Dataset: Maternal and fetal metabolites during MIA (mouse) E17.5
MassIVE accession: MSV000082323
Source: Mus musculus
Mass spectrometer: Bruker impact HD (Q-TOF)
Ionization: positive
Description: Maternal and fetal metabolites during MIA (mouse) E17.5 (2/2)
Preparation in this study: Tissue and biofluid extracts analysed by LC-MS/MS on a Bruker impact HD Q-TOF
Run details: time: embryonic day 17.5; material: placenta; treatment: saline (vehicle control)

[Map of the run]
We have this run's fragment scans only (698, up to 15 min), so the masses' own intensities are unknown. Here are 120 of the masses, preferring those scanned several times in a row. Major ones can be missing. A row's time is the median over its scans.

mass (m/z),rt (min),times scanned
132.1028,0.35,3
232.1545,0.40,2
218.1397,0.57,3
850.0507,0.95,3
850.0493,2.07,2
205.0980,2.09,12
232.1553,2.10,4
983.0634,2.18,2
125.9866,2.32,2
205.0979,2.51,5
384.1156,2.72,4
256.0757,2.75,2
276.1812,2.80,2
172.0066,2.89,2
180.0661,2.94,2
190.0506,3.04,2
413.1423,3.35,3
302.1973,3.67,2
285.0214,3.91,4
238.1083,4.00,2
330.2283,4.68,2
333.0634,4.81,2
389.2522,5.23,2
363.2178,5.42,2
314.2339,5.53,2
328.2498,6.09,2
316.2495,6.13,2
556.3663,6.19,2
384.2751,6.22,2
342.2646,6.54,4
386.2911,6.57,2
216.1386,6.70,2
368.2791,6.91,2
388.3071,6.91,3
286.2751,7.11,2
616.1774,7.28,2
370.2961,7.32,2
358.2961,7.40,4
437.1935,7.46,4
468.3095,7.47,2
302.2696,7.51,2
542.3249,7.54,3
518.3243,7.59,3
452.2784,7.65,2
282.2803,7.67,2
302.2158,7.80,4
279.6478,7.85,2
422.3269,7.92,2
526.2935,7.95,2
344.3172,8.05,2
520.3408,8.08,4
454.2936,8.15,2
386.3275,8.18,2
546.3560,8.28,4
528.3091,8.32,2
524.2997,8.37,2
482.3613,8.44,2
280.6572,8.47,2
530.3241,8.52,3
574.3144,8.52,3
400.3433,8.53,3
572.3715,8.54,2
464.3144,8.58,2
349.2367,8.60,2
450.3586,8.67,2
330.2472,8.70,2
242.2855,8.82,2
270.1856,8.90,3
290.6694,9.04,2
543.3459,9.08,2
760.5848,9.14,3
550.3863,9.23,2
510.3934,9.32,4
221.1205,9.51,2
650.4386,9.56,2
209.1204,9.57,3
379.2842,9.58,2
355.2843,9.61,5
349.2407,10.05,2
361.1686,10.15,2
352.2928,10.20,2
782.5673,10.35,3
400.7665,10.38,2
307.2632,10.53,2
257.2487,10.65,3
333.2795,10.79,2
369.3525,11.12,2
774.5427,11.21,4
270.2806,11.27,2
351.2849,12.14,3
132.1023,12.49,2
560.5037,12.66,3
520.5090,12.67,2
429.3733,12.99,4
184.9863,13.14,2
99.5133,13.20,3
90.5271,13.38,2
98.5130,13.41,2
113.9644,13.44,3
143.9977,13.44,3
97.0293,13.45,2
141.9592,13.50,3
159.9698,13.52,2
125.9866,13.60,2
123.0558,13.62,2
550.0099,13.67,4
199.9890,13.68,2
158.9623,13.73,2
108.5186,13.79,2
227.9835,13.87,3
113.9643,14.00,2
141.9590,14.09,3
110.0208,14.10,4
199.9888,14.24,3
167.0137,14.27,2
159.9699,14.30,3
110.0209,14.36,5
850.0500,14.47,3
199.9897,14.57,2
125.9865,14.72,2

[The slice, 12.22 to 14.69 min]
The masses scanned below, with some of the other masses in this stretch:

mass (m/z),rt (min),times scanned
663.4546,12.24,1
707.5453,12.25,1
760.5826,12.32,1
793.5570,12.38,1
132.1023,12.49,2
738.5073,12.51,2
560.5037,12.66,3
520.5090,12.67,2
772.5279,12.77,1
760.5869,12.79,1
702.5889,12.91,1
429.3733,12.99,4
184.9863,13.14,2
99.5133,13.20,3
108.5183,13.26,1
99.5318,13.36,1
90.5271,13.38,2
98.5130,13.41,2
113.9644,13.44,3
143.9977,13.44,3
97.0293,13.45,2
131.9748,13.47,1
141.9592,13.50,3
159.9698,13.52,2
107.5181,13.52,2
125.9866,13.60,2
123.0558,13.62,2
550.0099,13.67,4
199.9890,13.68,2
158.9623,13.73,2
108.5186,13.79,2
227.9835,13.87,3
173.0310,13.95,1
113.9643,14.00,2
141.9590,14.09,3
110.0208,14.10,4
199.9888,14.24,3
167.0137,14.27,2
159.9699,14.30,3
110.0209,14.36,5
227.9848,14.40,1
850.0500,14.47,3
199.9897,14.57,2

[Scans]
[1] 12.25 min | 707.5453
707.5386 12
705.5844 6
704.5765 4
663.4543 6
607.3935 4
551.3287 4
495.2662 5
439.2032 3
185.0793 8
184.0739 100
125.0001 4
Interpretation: Probably PC 30:0, C38H76NO8P, as [M+H]+. The selected precursor is its M+1 isotope peak. Estimated probability 0.79.

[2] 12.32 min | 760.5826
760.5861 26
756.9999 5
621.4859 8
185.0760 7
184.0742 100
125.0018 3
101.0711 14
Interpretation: [M+H]+ of PC 34:1, C42H82NO8P (rule-based lipid annotation).
Peaks:
  184.0742 = C5H15NO4P+
  621.4859 = C34H70O7P+ (loss of C8H13NO)
  760.5861 = precursor

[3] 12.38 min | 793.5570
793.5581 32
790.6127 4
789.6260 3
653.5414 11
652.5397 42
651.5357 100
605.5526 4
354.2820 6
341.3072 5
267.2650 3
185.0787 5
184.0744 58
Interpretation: Tentative composition C45H79NO8P+. The selected precursor is its M+1 isotope peak.

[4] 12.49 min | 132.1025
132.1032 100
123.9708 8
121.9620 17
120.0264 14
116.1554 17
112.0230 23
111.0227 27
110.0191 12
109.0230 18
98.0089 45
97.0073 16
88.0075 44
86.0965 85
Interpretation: [M+H]+ of C6H13NO2; a weak lead is Leucine, CC(C)CC(N)C(=O)O or something close to it. Much of the strong signal is not assigned to this ion.

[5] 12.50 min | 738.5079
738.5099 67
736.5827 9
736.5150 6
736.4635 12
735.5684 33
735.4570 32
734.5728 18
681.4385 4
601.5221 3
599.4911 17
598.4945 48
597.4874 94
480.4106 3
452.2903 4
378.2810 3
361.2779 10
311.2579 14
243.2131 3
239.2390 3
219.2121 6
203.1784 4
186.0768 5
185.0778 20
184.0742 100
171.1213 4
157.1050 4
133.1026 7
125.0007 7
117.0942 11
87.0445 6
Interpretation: Ion formula C41H73NO8P+; adduct and structure open.

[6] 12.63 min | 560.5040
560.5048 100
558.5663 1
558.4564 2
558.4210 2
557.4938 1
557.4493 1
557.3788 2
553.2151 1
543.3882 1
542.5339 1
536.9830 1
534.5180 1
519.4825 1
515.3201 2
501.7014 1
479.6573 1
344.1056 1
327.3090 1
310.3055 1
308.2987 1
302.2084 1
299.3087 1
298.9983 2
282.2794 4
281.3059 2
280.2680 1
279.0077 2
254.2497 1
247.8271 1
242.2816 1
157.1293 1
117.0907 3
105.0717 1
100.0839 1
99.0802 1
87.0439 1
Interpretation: Tentative composition C36H66NO3+.

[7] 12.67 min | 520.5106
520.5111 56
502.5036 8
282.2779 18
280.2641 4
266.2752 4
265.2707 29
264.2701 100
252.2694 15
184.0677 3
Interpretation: Fragments are those of a ceramide. Mass fits Cer 18:1;O2/16:0, C34H67NO3, as [M+H-H2O]+.
Peaks:
  252.2694 = C17H34N+
  264.2701 = C18H34N+
  520.5111 = precursor

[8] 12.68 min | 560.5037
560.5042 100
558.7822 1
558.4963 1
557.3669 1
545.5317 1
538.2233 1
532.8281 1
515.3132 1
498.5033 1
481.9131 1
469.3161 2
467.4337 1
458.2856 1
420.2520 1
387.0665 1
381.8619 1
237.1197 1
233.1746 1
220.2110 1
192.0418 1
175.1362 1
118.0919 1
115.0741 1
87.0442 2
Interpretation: Tentative composition C36H66NO3+. A better scan would help confirm this.

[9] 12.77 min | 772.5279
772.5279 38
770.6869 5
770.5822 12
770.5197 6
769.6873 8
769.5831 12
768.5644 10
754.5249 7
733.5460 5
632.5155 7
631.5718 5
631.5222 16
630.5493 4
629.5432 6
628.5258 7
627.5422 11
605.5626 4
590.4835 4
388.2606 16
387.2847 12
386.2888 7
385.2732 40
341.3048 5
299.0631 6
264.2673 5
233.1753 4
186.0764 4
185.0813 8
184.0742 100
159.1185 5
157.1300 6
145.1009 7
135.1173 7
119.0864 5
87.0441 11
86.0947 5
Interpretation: Tentative composition C45H75NO7P+. Estimated probability 0.62. Likely class: Glycerophospholipids.
Peaks:
  87.0441 = C4H7O2+
  119.0864 = C9H11+
  135.1173 = C10H15+
  145.1009 = C11H13+
  184.0742 = C5H15NO4P+
  185.0813 = C9H13O4+
  233.1753 = C12H25O4+
  341.3048 = C21H41O3+
  388.2606 = C20H39NO4P+
  627.5422 = C44H69NO+•
  630.5493 = C40H72NO4+ (loss of C5H3O3P)
  631.5222 = C40H72O3P+ (loss of C5H3NO4)
  772.5279 = precursor

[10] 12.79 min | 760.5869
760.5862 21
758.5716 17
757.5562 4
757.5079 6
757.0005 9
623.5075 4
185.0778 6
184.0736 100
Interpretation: Level 3: PC 34:1 | C42H82NO8P | [M+H]+.
Peaks:
  184.0736 = C5H15NO4P+
  760.5862 = precursor

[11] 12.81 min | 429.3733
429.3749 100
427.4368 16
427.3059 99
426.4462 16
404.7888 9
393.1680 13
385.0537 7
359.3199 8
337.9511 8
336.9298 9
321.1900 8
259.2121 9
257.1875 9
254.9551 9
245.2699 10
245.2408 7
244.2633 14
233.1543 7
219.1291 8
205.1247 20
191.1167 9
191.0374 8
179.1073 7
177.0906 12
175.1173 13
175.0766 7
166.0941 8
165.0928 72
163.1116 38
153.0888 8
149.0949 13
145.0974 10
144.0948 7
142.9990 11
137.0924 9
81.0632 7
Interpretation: Tentative composition C29H49O2+. Much of the strong signal is not assigned to this ion.

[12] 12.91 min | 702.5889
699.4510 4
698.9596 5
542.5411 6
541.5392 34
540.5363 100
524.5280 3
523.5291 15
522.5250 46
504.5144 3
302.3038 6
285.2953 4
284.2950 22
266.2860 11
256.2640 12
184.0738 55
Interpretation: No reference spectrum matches. No formula scored well. Precursor loses C6H10O5 to 540.5363, C6H12O6 to 522.5250.

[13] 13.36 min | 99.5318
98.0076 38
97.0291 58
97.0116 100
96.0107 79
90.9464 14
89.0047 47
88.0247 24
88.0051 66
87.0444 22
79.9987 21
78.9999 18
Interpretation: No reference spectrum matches. No formula scored well.

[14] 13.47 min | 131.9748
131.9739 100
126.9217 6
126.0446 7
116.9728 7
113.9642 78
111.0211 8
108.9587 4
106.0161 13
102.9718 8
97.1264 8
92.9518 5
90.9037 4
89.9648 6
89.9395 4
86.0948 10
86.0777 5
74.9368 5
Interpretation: Likely inorganic or metal-containing ion. Estimated probability 0.65.

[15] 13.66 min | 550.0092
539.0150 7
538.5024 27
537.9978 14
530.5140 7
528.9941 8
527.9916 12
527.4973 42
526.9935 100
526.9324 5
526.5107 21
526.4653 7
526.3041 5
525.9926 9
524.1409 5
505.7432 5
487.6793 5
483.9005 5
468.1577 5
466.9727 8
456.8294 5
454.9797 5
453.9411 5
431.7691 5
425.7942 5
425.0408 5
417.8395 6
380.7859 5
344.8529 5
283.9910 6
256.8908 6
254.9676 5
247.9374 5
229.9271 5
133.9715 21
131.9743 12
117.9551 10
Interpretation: Likely inorganic or metal-containing ion. Estimated probability 0.65.

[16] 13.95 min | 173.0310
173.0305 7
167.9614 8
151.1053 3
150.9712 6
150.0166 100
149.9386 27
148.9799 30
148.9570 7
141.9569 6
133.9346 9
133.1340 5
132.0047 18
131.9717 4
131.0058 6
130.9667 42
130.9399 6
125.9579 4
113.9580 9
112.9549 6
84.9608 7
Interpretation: Likely inorganic or metal-containing ion. Estimated probability 0.65.

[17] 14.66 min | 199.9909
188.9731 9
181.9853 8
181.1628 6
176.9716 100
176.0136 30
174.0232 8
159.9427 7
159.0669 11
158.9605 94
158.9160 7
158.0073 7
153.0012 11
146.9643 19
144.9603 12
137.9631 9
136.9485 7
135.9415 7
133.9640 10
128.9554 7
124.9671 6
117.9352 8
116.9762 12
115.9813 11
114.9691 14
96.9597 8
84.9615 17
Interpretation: Likely inorganic or metal-containing ion. Estimated probability 0.80.

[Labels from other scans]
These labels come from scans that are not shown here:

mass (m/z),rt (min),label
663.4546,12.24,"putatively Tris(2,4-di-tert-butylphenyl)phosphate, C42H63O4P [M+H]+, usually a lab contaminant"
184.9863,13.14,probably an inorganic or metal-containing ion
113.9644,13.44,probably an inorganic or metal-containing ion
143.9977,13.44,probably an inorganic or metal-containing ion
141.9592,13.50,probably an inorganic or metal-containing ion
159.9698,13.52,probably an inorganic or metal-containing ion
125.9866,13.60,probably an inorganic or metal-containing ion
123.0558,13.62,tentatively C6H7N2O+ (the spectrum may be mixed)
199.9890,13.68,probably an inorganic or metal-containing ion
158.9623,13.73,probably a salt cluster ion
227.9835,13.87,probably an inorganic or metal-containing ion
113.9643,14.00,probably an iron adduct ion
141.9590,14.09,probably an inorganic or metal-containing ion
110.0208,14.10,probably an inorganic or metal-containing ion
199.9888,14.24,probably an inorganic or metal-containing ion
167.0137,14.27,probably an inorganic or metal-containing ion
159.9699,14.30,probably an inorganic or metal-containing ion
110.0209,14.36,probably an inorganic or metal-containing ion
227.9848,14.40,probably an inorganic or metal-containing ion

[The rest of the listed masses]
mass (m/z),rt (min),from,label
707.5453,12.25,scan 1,perhaps an isotope peak of C38H77NO8P+
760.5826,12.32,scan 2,"PC 34:1, C42H82NO8P [M+H]+"
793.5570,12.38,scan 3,perhaps an isotope peak of C45H79NO8P+
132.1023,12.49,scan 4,"tentatively Leucine or an isomer, C6H13NO2 [M+H]+ (the spectrum may be mixed)"
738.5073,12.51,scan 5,probably C41H73NO8P+
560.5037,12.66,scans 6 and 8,tentatively C36H66NO3+
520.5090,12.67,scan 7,"Cer 18:1;O2/16:0, C34H67NO3 [M+H-H2O]+"
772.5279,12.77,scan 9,tentatively C45H75NO7P+
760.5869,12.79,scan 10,"PC 34:1, C42H82NO8P [M+H]+"
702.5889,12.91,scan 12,unknown
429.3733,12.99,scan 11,tentatively C29H49O2+ (the spectrum may be mixed)
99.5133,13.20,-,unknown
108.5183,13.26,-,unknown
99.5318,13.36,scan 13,unknown
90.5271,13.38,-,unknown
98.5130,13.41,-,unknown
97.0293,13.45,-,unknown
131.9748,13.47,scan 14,probably an inorganic or metal-containing ion
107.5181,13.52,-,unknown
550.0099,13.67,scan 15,probably an inorganic or metal-containing ion
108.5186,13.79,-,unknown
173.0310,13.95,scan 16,probably an inorganic or metal-containing ion
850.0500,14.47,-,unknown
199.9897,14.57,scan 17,probably an inorganic or metal-containing ion